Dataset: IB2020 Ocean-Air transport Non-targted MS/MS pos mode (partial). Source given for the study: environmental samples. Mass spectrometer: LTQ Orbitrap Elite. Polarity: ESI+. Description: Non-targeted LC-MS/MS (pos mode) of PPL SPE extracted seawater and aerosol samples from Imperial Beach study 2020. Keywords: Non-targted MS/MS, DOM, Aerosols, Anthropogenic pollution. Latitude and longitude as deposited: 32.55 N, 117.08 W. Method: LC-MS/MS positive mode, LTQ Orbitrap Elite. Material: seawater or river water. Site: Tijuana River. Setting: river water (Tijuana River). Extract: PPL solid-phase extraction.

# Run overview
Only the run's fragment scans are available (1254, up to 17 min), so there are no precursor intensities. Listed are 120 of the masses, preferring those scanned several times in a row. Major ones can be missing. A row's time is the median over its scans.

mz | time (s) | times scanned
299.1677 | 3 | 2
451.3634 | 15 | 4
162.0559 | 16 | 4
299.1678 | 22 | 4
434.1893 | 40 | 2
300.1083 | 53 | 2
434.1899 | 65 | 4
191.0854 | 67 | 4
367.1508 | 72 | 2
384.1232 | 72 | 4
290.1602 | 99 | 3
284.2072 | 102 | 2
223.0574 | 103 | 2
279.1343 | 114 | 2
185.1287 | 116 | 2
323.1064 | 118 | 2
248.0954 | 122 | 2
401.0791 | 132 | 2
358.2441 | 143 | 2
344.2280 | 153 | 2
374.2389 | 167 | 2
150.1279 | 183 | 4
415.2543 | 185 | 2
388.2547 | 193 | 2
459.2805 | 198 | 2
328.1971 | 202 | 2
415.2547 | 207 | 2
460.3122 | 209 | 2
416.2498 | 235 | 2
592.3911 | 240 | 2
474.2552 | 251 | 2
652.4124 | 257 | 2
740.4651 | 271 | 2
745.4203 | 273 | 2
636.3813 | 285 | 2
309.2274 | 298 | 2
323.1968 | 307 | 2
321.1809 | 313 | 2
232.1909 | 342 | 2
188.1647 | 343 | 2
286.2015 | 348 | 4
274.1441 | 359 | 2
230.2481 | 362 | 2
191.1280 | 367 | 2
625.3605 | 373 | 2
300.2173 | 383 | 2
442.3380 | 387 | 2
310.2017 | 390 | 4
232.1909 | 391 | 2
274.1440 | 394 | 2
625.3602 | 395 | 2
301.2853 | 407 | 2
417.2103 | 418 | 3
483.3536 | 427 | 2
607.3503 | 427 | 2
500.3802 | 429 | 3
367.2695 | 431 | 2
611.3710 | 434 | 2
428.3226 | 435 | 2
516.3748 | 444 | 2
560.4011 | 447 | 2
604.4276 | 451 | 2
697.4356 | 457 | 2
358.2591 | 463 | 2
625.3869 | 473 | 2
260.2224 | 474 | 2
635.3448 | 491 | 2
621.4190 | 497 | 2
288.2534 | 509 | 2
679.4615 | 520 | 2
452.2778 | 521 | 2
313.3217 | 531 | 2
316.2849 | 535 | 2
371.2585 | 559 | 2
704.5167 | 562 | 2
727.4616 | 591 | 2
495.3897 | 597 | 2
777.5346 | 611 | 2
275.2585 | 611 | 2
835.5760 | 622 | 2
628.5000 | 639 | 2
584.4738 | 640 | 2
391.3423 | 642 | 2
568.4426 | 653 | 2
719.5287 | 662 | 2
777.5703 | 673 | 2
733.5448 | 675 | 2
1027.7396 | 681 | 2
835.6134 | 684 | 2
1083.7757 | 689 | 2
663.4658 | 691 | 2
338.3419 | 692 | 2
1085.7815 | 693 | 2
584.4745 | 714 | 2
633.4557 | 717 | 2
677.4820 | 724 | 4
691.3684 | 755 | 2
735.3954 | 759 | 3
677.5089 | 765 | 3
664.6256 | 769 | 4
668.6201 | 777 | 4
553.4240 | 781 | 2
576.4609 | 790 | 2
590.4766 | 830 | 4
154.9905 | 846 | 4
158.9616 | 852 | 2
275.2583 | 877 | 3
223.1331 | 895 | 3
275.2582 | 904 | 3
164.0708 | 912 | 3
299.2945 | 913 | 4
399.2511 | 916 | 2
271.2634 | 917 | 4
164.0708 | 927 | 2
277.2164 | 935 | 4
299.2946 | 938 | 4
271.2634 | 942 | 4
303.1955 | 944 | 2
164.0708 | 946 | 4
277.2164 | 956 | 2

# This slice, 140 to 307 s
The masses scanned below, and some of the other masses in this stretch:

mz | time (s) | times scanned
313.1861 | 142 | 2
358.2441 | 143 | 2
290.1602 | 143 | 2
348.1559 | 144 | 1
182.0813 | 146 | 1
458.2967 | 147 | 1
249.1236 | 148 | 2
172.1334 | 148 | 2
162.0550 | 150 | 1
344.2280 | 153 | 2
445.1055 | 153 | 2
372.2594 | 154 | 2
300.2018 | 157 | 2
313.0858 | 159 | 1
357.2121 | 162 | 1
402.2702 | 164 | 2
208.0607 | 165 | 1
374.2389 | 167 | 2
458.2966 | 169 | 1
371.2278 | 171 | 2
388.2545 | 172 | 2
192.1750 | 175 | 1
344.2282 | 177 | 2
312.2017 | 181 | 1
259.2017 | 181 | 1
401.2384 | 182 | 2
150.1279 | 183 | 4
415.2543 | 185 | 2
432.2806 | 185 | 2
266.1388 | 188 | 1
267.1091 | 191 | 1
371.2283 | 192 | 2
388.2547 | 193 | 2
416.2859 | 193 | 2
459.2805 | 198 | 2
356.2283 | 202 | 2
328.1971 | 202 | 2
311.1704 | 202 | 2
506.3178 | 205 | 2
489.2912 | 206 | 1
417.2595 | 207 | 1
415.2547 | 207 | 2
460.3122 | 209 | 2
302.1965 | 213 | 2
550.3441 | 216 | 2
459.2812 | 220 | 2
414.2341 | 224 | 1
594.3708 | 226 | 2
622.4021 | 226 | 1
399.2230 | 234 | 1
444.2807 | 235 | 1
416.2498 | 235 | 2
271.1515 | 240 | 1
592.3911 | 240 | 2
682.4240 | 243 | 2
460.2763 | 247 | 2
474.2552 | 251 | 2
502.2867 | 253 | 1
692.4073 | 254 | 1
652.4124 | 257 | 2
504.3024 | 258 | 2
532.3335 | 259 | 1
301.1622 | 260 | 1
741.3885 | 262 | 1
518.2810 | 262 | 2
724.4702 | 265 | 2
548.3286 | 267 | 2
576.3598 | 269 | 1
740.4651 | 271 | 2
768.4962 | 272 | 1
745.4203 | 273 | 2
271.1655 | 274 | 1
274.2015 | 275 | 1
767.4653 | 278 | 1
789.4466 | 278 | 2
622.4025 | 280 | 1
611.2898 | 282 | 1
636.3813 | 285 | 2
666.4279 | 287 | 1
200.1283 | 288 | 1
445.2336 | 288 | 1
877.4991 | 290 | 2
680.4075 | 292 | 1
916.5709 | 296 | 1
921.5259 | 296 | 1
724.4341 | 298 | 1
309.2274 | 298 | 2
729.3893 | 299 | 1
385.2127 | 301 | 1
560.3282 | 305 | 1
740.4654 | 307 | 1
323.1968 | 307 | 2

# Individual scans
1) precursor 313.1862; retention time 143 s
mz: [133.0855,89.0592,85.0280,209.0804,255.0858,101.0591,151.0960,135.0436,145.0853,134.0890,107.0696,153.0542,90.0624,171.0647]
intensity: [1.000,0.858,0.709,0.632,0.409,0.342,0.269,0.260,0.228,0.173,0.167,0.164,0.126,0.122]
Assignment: Tentative formulas, best first: C13H29O8+ 0.56. If right, neutral C13H28O8, [M+H]+. Assuming C13H29O8+: assigned product ions: 171.0647 C8H11O4+, 153.0542 C8H9O3+, 151.0960 C6H15O4+, 145.0853 C7H13O3+, 135.0436 C8H7O2+, 133.0855 C6H13O3+, 107.0696 C4H11O3+, 101.0591 C5H9O2+, 89.0592 C4H9O2+, 85.0280 C4H5O2+. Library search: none.

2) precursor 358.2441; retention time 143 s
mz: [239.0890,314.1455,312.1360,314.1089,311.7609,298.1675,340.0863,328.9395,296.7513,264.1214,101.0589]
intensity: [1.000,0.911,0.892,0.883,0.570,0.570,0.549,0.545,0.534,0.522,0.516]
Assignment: Ion formula probably C15H36NO8+. This scan alone may not settle the call.

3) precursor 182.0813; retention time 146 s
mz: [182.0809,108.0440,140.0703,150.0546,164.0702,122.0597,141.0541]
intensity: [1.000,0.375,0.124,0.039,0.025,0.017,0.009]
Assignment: Tentatively N-(4-hydroxy-3-methoxyphenyl)acetamide, COc1cc(NC(C)=O)ccc1O (C9H11NO3, [M+H]+).
Peak assignments: 108.0440 = C6H6NO+ loss of C3H6O2 | 122.0597 = C7H8NO+ loss of C2H4O2 | 140.0703 = C7H10NO2+ loss of C2H2O | 150.0546 = C8H8NO2+ loss of CH4O | 164.0702 = C9H10NO2+ loss of H2O | 182.0809 = C9H12NO3+ (precursor)
Structure candidates for C9H11NO3 [M+H]+, most likely first: N-(4-hydroxy-3-methoxyphenyl)acetamide, COc1cc(NC(C)=O)ccc1O (53%) | N-(3-hydroxy-4-methoxyphenyl)acetamide, COc1ccc(NC(C)=O)cc1O (9%) | not listed (38%)

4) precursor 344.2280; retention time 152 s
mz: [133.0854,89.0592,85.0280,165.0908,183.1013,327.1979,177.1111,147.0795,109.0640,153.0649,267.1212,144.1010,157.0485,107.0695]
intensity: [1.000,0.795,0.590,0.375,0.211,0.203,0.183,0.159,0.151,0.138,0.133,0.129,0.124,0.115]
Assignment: Tentatively heptaethylene glycol, OCCOCCOCCOCCOCCOCCOCCO (C14H30O8, [M+NH4]+).
Peak assignments: 85.0280 = C4H5O2+ | 89.0592 = C4H9O2+ | 107.0695 = C4H11O3+ | 109.0640 = C7H9O+ | 133.0854 = C6H13O3+ | 147.0795 = C10H11O+ | 157.0485 = C7H9O4+ | 165.0908 = C10H13O2+ | 177.1111 = C8H17O4+ | 183.1013 = C10H15O3+
Structure candidates for C14H30O8 [M+NH4]+, most likely first: heptaethylene glycol, OCCOCCOCCOCCOCCOCCOCCO (58%) | not listed (42%)

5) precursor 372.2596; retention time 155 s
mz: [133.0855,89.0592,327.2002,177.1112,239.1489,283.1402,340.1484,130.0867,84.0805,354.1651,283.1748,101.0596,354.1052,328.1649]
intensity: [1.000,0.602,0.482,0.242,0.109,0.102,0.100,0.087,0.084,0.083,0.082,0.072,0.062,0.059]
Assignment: C16H38NO8+; most likely C16H34O8 as [M+NH4]+. No structure assigned. Likely class: Organooxygen compounds.
Peak assignments: 89.0592 = C4H9O2+ | 101.0596 = C5H9O2+ | 133.0855 = C6H13O3+ | 177.1112 = C8H17O4+ | 239.1489 = C10H23O6+ | 283.1748 = C12H27O7+ loss of C4H11NO | 327.2002 = C14H31O8+ loss of C2H7N

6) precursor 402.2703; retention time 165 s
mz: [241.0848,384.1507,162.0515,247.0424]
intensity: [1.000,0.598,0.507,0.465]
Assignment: Ion formula probably C17H40NO9+. This scan alone may not settle the call.

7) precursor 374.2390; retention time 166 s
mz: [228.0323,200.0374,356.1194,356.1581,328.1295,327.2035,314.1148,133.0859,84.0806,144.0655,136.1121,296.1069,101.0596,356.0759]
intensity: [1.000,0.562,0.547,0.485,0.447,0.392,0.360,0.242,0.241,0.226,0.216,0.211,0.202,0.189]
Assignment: Composition C15H36NO9+; not identified further. This scan alone may not settle the call.

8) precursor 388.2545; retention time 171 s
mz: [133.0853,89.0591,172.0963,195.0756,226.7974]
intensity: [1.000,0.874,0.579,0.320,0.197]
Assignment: Ion formula probably C16H38NO9+.
Peak assignments: 89.0591 = C4H9O2+ | 133.0853 = C6H13O3+ | 172.0963 = C8H14NO3+

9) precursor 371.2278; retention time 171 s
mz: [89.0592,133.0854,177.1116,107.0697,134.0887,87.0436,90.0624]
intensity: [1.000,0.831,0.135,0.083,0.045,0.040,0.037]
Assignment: [M+H]+ of C16H34O9: Octaethylene glycol, OCCOCCOCCOCCOCCOCCOCCOCCO, or an isomer much like it. Likely class: Organooxygen compounds.
Peak assignments: 87.0436 = C4H7O2+ | 89.0592 = C4H9O2+ | 107.0697 = C4H11O3+ | 133.0854 = C6H13O3+ | 177.1116 = C8H17O4+
Structure candidates for C16H34O9 [M+H]+, most likely first: Octaethylene glycol, OCCOCCOCCOCCOCCOCCOCCOCCO (46%) | not listed (54%)

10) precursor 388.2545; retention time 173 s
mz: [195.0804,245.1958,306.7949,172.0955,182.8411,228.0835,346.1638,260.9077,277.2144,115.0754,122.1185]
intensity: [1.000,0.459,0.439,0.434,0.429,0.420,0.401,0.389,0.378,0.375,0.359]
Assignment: Elutes with scan 9, and the two masses fit one molecule, C16H34O9, as [M+H]+ there and [M+NH4]+ here. So this ion is probably C16H38NO9+.

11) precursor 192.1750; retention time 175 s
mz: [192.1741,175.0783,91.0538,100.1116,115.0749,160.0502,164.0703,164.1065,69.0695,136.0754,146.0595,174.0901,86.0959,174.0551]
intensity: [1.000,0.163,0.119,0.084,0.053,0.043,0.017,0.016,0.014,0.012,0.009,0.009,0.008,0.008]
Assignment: Composition C13H22N+; not identified further.

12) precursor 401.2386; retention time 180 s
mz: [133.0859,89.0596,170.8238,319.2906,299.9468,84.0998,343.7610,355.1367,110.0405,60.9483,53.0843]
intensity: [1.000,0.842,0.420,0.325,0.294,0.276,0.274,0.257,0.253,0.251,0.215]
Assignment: Composition C17H37O10+; not identified further. This scan alone may not settle the call.

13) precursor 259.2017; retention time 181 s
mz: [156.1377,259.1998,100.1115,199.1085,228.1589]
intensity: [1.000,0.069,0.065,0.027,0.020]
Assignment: Ion formula probably C13H27N2O3+. Likely class: Carboxylic acids and derivatives.
Peak assignments: 100.1115 = C6H14N+ | 156.1377 = C9H18NO+ | 259.1998 = C13H27N2O3+ (precursor)

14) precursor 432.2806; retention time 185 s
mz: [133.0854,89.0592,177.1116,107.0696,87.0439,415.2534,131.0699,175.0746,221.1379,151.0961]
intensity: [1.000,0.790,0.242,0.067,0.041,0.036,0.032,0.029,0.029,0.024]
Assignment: [M+NH4]+ of C18H38O10, probably Nonaethylene glycol, OCCOCCOCCOCCOCCOCCOCCOCCOCCO.
Peak assignments: 87.0439 = C4H7O2+ | 89.0592 = C4H9O2+ | 107.0696 = C4H11O3+ | 133.0854 = C6H13O3+ | 177.1116 = C8H17O4+
Structure candidates for C18H38O10 [M+NH4]+, most likely first: Nonaethylene glycol, OCCOCCOCCOCCOCCOCCOCCOCCOCCO (88%) | not listed (12%)

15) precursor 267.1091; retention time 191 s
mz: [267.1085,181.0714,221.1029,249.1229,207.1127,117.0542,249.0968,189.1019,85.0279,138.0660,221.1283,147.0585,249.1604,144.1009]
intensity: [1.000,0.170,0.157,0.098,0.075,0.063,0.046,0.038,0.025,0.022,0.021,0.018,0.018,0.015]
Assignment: Tentatively 1-(3-carboxypropyl)-3,7-dimethylxanthine, Cn1cnc2c1c(=O)n(CCCC(=O)O)c(=O)n2C (C11H14N4O4, [M+H]+). Likely class: Imidazopyrimidines.
Peak assignments: 85.0279 = C4H5O2+ | 117.0542 = C5H9O3+ | 138.0660 = C6H8N3O+ | 181.0714 = C7H9N4O2+ loss of C4H6O2 | 221.1029 = C10H13N4O2+ loss of CH2O2 | 249.0968 = C11H13N4O3+ loss of H2O | 267.1085 = C11H15N4O4+ (precursor)
Structure candidates for C11H14N4O4 [M+H]+, most likely first: 1-(3-carboxypropyl)-3,7-dimethylxanthine, Cn1cnc2c1c(=O)n(CCCC(=O)O)c(=O)n2C (58%) | not listed (42%)

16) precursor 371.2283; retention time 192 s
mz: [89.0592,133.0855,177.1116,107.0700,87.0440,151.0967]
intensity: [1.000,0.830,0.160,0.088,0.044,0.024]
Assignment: [M+H]+ of C16H34O9: Octaethylene glycol, OCCOCCOCCOCCOCCOCCOCCOCCO, or an isomer much like it. Likely class: Organooxygen compounds.
Peak assignments: 87.0440 = C4H7O2+ | 89.0592 = C4H9O2+ | 107.0700 = C4H11O3+ | 133.0855 = C6H13O3+ | 177.1116 = C8H17O4+
Structure candidates for C16H34O9 [M+H]+, most likely first: Octaethylene glycol, OCCOCCOCCOCCOCCOCCOCCOCCO (46%) | not listed (54%)

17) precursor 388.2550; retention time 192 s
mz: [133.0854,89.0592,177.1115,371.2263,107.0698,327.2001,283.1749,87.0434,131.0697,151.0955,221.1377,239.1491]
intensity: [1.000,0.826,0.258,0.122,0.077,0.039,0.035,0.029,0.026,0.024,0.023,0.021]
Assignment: Elutes with scan 16, and the two masses fit one molecule, C16H34O9, as [M+H]+ there and [M+NH4]+ here. [M+NH4]+ of C16H34O9, probably Octaethylene glycol, OCCOCCOCCOCCOCCOCCOCCOCCO. Likely class: Organooxygen compounds.
Peak assignments: 89.0592 = C4H9O2+ | 107.0698 = C4H11O3+ | 133.0854 = C6H13O3+ | 177.1115 = C8H17O4+ | 371.2263 = C16H35O9+ loss of NH3
Structure candidates for C16H34O9 [M+NH4]+, most likely first: Octaethylene glycol, OCCOCCOCCOCCOCCOCCOCCOCCO (89%) | not listed (11%)

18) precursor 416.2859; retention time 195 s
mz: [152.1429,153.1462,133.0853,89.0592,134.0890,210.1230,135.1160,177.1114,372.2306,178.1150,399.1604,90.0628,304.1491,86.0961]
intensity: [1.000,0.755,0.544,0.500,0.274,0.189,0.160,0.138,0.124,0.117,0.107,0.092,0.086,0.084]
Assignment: Ion formula probably C18H42NO9+. Likely class: Organooxygen compounds. This scan alone may not settle the call.
Peak assignments: 89.0592 = C4H9O2+ | 133.0853 = C6H13O3+ | 135.1160 = C10H15+ | 152.1429 = C10H18N+ | 177.1114 = C8H17O4+

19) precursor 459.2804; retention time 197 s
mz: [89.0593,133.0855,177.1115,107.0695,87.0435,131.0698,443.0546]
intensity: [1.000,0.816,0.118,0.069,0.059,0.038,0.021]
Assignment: Tentatively decaethylene glycol, OCCOCCOCCOCCOCCOCCOCCOCCOCCOCCO (C20H42O11, [M+H]+). Likely class: Organooxygen compounds.
Peak assignments: 87.0435 = C4H7O2+ | 89.0593 = C4H9O2+ | 107.0695 = C4H11O3+ | 133.0855 = C6H13O3+ | 177.1115 = C8H17O4+
Structure candidates for C20H42O11 [M+H]+, most likely first: decaethylene glycol, OCCOCCOCCOCCOCCOCCOCCOCCOCCOCCO (70%) | not listed (30%)

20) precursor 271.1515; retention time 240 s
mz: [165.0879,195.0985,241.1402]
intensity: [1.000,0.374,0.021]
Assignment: Formula: undetermined. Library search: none.

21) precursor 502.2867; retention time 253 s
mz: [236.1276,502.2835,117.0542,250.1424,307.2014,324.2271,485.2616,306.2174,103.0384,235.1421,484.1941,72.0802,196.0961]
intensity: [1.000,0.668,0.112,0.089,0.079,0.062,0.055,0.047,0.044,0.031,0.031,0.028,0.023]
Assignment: Ion formula probably C21H44NO12+. This scan alone may not settle the call.
Peak assignments: 103.0384 = C4H7O3+ | 117.0542 = C5H9O3+ | 236.1276 = C13H18NO3+ | 250.1424 = C14H20NO3+ | 502.2835 = C21H44NO12+ (precursor)

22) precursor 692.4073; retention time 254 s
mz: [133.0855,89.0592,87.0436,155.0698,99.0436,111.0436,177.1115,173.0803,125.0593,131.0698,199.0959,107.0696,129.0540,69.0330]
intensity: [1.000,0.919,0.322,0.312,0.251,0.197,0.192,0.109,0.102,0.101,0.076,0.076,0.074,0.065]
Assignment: C30H62NO16+; most likely C30H58O16 as [M+NH4]+. No structure assigned.
Peak assignments: 69.0330 = C4H5O+ | 87.0436 = C4H7O2+ | 89.0592 = C4H9O2+ | 99.0436 = C5H7O2+ | 107.0696 = C4H11O3+ | 111.0436 = C6H7O2+ | 125.0593 = C7H9O2+ | 129.0540 = C6H9O3+ | 131.0698 = C6H11O3+ | 133.0855 = C6H13O3+ | 155.0698 = C8H11O3+ | 173.0803 = C8H13O4+ | 177.1115 = C8H17O4+ | 199.0959 = C10H15O4+

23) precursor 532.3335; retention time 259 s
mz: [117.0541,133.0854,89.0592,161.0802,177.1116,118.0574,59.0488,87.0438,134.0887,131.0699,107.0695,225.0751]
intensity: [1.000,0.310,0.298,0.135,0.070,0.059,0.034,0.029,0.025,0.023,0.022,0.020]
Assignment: C23H50NO12+; most likely C23H46O12 as [M+NH4]+. No structure assigned.
Peak assignments: 89.0592 = C4H9O2+ | 117.0541 = C5H9O3+ | 133.0854 = C6H13O3+ | 161.0802 = C7H13O4+ | 177.1116 = C8H17O4+

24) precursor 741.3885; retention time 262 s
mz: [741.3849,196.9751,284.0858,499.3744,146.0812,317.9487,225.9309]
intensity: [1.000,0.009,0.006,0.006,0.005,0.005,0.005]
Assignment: Ion formula probably C32H62NaO17+. Another ion of the same compound would help confirm this.

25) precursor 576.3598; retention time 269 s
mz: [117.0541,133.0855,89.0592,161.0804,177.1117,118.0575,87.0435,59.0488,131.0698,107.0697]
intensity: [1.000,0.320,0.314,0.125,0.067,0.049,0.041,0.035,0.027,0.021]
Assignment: C25H54NO13+; most likely C25H50O13 as [M+NH4]+. No structure assigned. Likely class: Carboxylic acids and derivatives.
Peak assignments: 87.0435 = C4H7O2+ | 89.0592 = C4H9O2+ | 117.0541 = C5H9O3+ | 133.0855 = C6H13O3+ | 161.0804 = C7H13O4+ | 177.1117 = C8H17O4+
Structure candidates for C25H50O13 [M+NH4]+, most likely first: CCOCCOCCOCCOCCOCCOCCOCCOCCOCCOCCOCC(=O)OC (29%) | CCOC(=O)CCOCCOCCOCCOCCOCCOCCOCCOCCOCCOCCO (6%) | not listed (65%)

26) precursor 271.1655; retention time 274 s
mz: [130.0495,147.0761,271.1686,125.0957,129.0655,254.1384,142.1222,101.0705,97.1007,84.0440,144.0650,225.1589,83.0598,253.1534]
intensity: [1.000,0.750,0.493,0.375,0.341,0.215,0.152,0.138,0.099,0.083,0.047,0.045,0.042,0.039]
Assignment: C13H22N2O4, seen as [M+H]+: FA 8:1 amide of glutamine. Class: N-acyl amide.
Peak assignments: 83.0598 = C4H7N2+ | 84.0440 = C4H6NO+ | 97.1007 = C7H13+ | 101.0705 = C4H9N2O+ | 125.0957 = C8H13O+ | 129.0655 = C5H9N2O2+ | 130.0495 = C5H8NO3+ | 142.1222 = C8H16NO+ | 147.0761 = C5H11N2O3+ | 225.1589 = C12H21N2O2+ loss of CH2O2 | 253.1534 = C13H21N2O3+ loss of H2O | 254.1384 = C13H20NO4+ loss of NH3

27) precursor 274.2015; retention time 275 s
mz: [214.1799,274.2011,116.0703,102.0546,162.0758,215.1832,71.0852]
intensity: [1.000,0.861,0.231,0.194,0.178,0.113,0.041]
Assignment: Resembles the [M+H]+ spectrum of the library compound (CCCCCCCCNC(CC(=O)O)C(=O)O, m/z 246.1700); the precursor differs by +C2H4. Likely C14H27NO4, observed as [M+H]+. Treat the relationship as a lead only.
Peak assignments: 71.0852 = C5H11+ | 102.0546 = C4H8NO2+ | 116.0703 = C5H10NO2+ | 162.0758 = C6H12NO4+ | 214.1799 = C12H24NO2+ loss of C2H4O2 | 274.2011 = C14H28NO4+ (precursor)

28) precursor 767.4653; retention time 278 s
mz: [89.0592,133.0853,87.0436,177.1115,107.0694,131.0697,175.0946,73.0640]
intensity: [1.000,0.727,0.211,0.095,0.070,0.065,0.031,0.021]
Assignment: [M+H]+ of C34H70O18, probably HO-PEG17-OH, OCCOCCOCCOCCOCCOCCOCCOCCOCCOCCOCCOCCOCCOCCOCCOCCOCCO.
Peak assignments: 87.0436 = C4H7O2+ | 89.0592 = C4H9O2+ | 107.0694 = C4H11O3+ | 131.0697 = C6H11O3+ | 133.0853 = C6H13O3+ | 177.1115 = C8H17O4+
Structure candidates for C34H70O18 [M+H]+, most likely first: HO-PEG17-OH, OCCOCCOCCOCCOCCOCCOCCOCCOCCOCCOCCOCCOCCOCCOCCOCCOCCO (80%) | not listed (20%)

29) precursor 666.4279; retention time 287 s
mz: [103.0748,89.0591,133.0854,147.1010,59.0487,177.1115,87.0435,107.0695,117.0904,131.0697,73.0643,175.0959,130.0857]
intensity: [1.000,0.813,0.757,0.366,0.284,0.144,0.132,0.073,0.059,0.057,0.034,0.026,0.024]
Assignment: [M+NH4]+ of C29H60O15, probably COCCOCCOCCOCCOCCOCCOCCOCCOCCOCCOCCOCCOCCOCCO. Likely class: Organooxygen compounds.
Peak assignments: 59.0487 = C3H7O+ | 87.0435 = C4H7O2+ | 89.0591 = C4H9O2+ | 103.0748 = C5H11O2+ | 107.0695 = C4H11O3+ | 117.0904 = C6H13O2+ | 131.0697 = C6H11O3+ | 133.0854 = C6H13O3+ | 147.1010 = C7H15O3+ | 177.1115 = C8H17O4+
Structure candidates for C29H60O15 [M+NH4]+, most likely first: COCCOCCOCCOCCOCCOCCOCCOCCOCCOCCOCCOCCOCCOCCO (71%) | not listed (29%)

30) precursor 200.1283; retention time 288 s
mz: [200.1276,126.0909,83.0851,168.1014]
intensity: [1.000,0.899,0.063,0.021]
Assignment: C10H18NO3+; most likely C10H17NO3 as [M+H]+. No structure assigned.
Peak assignments: 83.0851 = C6H11+ | 126.0909 = C7H12NO+ loss of C3H6O2 | 200.1276 = C10H18NO3+ (precursor)

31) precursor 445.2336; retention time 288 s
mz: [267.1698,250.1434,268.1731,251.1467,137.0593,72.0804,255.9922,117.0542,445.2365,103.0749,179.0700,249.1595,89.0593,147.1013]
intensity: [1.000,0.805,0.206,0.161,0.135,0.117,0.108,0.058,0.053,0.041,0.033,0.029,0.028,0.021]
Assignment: Tentatively JBIR-94, COc1cc(CCC(=O)NCCCCNC(=O)CCc2ccc(O)c(OC)c2)ccc1O (C24H32N2O6, [M+H]+). Likely class: Phenols.
Peak assignments: 72.0804 = C4H10N+ | 103.0749 = C5H11O2+ | 117.0542 = C5H9O3+ | 137.0593 = C8H9O2+ | 250.1434 = C14H20NO3+ | 267.1698 = C14H23N2O3+ | 445.2365 = C24H33N2O6+ (precursor)
Structure candidates for C24H32N2O6 [M+H]+, most likely first: JBIR-94, COc1cc(CCC(=O)NCCCCNC(=O)CCc2ccc(O)c(OC)c2)ccc1O (68%) | not listed (32%)

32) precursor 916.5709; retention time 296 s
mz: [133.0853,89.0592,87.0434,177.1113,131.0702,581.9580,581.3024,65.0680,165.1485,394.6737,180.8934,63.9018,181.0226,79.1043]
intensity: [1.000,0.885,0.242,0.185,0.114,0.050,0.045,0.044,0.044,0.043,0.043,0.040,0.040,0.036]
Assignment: [M+NH4]+ of C40H82O21, probably OCCOCCOCCOCCOCCOCCOCCOCCOCCOCCOCCOCCOCCOCCOCCOCCOCCOCCOCCOCCO.
Peak assignments: 87.0434 = C4H7O2+ | 89.0592 = C4H9O2+ | 131.0702 = C6H11O3+ | 133.0853 = C6H13O3+ | 177.1113 = C8H17O4+
Structure candidates for C40H82O21 [M+NH4]+, most likely first: OCCOCCOCCOCCOCCOCCOCCOCCOCCOCCOCCOCCOCCOCCOCCOCCOCCOCCOCCOCCO (76%) | not listed (24%)

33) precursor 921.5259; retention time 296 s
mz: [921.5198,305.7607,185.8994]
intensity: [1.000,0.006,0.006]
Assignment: Appears at about the same time as scan 32, and the two masses fit one molecule, C40H82O21, as [M+NH4]+ there and [M+Na]+ here. The ion is then C40H82NaO21+.

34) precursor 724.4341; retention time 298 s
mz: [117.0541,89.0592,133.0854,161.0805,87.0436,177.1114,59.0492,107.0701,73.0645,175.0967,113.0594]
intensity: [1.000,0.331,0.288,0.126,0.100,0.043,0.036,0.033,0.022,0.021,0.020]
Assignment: C31H66NO17+; most likely C31H62O17 as [M+NH4]+. No structure assigned. Likely class: Carboxylic acids and derivatives.
Peak assignments: 87.0436 = C4H7O2+ | 89.0592 = C4H9O2+ | 117.0541 = C5H9O3+ | 133.0854 = C6H13O3+ | 161.0805 = C7H13O4+ | 177.1114 = C8H17O4+
Structure candidates for C31H62O17 [M+NH4]+, most likely first: COC(=O)COCCOCCOCCOCCOCCOCCOCCOCCOCCOCCOCCOCCOCCOCCO (44%) | O=C(O)CCOCCOCCOCCOCCOCCOCCOCCOCCOCCOCCOCCOCCOCCOCCO (9%) | not listed (47%)

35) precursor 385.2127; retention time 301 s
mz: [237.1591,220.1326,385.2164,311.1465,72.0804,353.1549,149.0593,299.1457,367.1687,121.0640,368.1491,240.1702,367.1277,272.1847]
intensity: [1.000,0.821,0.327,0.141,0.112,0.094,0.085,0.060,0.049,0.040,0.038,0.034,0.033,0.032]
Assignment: Composition C22H29N2O4+; not identified further.
Peak assignments: 72.0804 = C4H10N+ | 121.0640 = C8H9O+ | 149.0593 = C9H9O2+ | 220.1326 = C13H18NO2+ | 237.1591 = C13H21N2O2+

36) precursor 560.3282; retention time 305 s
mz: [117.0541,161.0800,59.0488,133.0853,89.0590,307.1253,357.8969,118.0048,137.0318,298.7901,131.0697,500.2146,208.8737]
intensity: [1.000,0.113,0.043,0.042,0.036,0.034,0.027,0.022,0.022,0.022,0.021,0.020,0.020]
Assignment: C24H50NO13+; most likely C24H46O13 as [M+NH4]+. No structure assigned.
Peak assignments: 59.0488 = C3H7O+ | 117.0541 = C5H9O3+ | 133.0853 = C6H13O3+ | 161.0800 = C7H13O4+
Structure candidates for C24H46O13 [M+NH4]+, most likely first: CCOC(=O)CCOCCOCCOCCOCCOCCOCCOCCOCCOCC(=O)OC (39%) | COC(=O)CCOCCOCCOCCOCCOCCOCCOCCOCCOCCC(=O)OC (5%) | not listed (56%)

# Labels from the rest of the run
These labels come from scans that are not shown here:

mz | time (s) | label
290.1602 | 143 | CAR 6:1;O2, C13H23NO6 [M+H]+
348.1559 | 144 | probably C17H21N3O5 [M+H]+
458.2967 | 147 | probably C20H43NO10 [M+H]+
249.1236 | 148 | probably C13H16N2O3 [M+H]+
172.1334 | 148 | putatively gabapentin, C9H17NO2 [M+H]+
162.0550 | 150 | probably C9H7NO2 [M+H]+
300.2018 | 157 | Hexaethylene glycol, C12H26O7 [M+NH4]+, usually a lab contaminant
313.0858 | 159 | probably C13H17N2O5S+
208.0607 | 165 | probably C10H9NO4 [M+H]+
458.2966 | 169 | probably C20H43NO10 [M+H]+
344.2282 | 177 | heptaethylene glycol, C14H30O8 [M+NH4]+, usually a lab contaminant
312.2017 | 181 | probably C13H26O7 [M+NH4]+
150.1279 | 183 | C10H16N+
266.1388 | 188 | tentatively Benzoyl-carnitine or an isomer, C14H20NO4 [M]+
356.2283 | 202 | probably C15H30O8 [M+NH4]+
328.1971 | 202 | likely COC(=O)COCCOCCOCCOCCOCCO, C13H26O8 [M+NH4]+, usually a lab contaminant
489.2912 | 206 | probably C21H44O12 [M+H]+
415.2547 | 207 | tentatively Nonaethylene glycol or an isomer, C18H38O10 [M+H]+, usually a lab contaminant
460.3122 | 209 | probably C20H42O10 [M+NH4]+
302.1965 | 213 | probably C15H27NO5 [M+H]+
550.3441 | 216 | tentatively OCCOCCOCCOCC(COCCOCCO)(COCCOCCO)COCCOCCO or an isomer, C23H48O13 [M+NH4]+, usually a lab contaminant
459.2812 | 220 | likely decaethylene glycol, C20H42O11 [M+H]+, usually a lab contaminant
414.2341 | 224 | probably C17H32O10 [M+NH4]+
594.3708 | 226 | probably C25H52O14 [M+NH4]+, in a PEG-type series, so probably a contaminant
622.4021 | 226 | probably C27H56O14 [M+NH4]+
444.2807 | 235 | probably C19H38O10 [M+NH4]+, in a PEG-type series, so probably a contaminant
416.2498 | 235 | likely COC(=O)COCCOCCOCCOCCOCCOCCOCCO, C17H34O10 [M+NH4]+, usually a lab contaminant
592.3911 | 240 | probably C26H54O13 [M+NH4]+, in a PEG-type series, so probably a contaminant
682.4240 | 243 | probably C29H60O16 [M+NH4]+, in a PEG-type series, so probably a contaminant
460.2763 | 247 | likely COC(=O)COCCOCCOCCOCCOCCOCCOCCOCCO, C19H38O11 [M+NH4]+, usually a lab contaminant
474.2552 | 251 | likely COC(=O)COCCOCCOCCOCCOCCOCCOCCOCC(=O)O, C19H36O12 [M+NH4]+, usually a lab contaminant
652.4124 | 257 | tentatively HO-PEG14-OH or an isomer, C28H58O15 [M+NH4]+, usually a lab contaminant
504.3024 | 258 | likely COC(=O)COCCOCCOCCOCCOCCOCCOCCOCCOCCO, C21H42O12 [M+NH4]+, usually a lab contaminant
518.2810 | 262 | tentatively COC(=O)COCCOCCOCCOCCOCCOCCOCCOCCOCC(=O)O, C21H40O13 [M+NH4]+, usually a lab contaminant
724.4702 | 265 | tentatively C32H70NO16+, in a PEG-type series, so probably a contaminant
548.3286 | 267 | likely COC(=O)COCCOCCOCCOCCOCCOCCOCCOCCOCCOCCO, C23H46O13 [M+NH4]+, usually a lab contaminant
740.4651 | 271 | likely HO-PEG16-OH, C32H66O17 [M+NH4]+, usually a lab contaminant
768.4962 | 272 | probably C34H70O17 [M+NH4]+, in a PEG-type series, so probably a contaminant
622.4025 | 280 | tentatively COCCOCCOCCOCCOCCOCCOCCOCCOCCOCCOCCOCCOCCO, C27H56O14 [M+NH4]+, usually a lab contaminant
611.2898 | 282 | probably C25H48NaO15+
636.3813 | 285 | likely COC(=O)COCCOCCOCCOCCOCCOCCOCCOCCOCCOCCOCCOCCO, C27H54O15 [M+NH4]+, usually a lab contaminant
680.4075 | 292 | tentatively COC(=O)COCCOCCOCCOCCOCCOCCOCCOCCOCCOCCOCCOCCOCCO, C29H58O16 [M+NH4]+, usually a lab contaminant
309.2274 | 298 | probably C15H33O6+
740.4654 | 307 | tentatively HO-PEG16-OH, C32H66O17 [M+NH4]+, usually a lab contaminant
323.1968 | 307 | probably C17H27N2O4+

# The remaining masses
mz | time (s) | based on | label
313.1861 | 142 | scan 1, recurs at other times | unknown (perhaps background, or a peak's tail)
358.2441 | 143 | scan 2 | tentatively C15H36NO8+
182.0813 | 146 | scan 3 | tentatively N-(4-hydroxy-3-methoxyphenyl)acetamide, C9H11NO3 [M+H]+
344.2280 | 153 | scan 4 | tentatively heptaethylene glycol, C14H30O8 [M+NH4]+, usually a lab contaminant
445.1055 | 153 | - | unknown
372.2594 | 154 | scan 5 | probably C16H34O8 [M+NH4]+
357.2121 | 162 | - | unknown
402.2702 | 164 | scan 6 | tentatively C17H40NO9+
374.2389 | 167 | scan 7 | probably C15H36NO9+
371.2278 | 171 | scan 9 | Octaethylene glycol or an isomer, C16H34O9 [M+H]+, usually a lab contaminant
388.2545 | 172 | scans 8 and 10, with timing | probably [M+NH4]+ of the molecule that gives 371.2278 (Octaethylene glycol or an isomer), usually a lab contaminant
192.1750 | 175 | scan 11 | probably C13H22N+
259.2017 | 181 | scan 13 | tentatively C13H27N2O3+
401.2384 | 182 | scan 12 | probably C17H37O10+
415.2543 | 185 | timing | probably [M+H]+ of the molecule that gives 432.2806 (likely Nonaethylene glycol), usually a lab contaminant
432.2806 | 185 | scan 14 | likely Nonaethylene glycol, C18H38O10 [M+NH4]+, usually a lab contaminant
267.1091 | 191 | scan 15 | tentatively 1-(3-carboxypropyl)-3,7-dimethylxanthine, C11H14N4O4 [M+H]+
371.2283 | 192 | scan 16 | Octaethylene glycol or an isomer, C16H34O9 [M+H]+, usually a lab contaminant
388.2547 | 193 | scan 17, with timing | probably [M+NH4]+ of the molecule that gives 371.2283 (Octaethylene glycol or an isomer), usually a lab contaminant
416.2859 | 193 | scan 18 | tentatively C18H42NO9+
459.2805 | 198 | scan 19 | tentatively decaethylene glycol, C20H42O11 [M+H]+, usually a lab contaminant
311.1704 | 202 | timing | probably [M+H]+ of the molecule that gives 328.1971 (likely COC(=O)COCCOCCOCCOCCOCCO), usually a lab contaminant
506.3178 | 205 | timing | probably [M+NH4]+ of the molecule that gives 489.2912 (C21H44O12)
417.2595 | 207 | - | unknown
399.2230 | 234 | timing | probably [M+H]+ of the molecule that gives 416.2498 (likely COC(=O)COCCOCCOCCOCCOCCOCCOCCO), usually a lab contaminant
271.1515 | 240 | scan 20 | unknown
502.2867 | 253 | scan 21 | tentatively C21H44NO12+
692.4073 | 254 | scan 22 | probably C30H58O16 [M+NH4]+
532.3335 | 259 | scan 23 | probably C23H46O12 [M+NH4]+, in a PEG-type series, so probably a contaminant
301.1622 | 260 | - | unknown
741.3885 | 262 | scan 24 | tentatively C32H62NaO17+
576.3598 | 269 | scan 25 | probably C25H50O13 [M+NH4]+, in a PEG-type series, so probably a contaminant
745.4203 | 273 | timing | probably [M+Na]+ of the molecule that gives 740.4651 (likely HO-PEG16-OH), usually a lab contaminant
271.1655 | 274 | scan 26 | putatively FA 8:1 amide of glutamine, C13H22N2O4 [M+H]+
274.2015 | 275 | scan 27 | probably C14H27NO4 [M+H]+
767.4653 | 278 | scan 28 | likely HO-PEG17-OH, C34H70O18 [M+H]+, usually a lab contaminant
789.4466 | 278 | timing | probably [M+Na]+ of the molecule that gives 767.4653 (likely HO-PEG17-OH), usually a lab contaminant
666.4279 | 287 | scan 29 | likely COCCOCCOCCOCCOCCOCCOCCOCCOCCOCCOCCOCCOCCOCCO, C29H60O15 [M+NH4]+, usually a lab contaminant
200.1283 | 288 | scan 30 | probably C10H17NO3 [M+H]+
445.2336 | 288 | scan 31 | tentatively JBIR-94, C24H32N2O6 [M+H]+
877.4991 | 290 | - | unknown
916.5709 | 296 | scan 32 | likely OCCOCCOCCOCCOCCOCCOCCOCCOCCOCCOCCOCCOCCOCCOCCOCCOCCOCCOCCOCCO, C40H82O21 [M+NH4]+, usually a lab contaminant
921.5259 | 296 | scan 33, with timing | probably [M+Na]+ of the molecule that gives 916.5709 (C40H82O21), usually a lab contaminant
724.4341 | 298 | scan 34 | probably C31H62O17 [M+NH4]+, in a PEG-type series, so probably a contaminant
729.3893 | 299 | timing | probably [M+Na]+ of the molecule that gives 724.4341 (C31H62O17), in a PEG-type series, so probably a contaminant
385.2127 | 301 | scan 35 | C22H29N2O4+
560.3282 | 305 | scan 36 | probably C24H46O13 [M+NH4]+

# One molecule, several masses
- At 171 s, 2 masses probably come from one molecule, Octaethylene glycol or an isomer (C16H34O9), usually a lab contaminant: 371.2278 [M+H]+ and 388.2545 [M+NH4]+.
- At 185 s, 2 masses probably come from one molecule, likely Nonaethylene glycol (C18H38O10), usually a lab contaminant: 432.2806 [M+NH4]+ and 415.2543 [M+H]+.
- At 192 s, 2 masses probably come from one molecule, Octaethylene glycol or an isomer (C16H34O9), usually a lab contaminant: 371.2283 [M+H]+ and 388.2547 [M+NH4]+.
- At 202 s, 2 masses probably come from one molecule, likely COC(=O)COCCOCCOCCOCCOCCO (C13H26O8), usually a lab contaminant: 328.1971 [M+NH4]+ and 311.1704 [M+H]+.
- At 206 s, 2 masses probably come from one molecule, C21H44O12: 489.2912 [M+H]+ and 506.3178 [M+NH4]+.
- At 235 s, 2 masses probably come from one molecule, likely COC(=O)COCCOCCOCCOCCOCCOCCOCCO (C17H34O10), usually a lab contaminant: 416.2498 [M+NH4]+ and 399.2230 [M+H]+.
- At 271 s, 2 masses probably come from one molecule, likely HO-PEG16-OH (C32H66O17), usually a lab contaminant: 740.4651 [M+NH4]+ and 745.4203 [M+Na]+.
- At 278 s, 2 masses probably come from one molecule, likely HO-PEG17-OH (C34H70O18), usually a lab contaminant: 767.4653 [M+H]+ and 789.4466 [M+Na]+.
- At 296 s, 2 masses probably come from one molecule, likely OCCOCCOCCOCCOCCOCCOCCOCCOCCOCCOCCOCCOCCOCCOCCOCCOCCOCCOCCOCCO (C40H82O21), usually a lab contaminant: 916.5709 [M+NH4]+ and 921.5259 [M+Na]+.
- At 298 s, 2 masses probably come from one molecule, C31H62O17, in a PEG-type series, so probably a contaminant: 724.4341 [M+NH4]+ and 729.3893 [M+Na]+.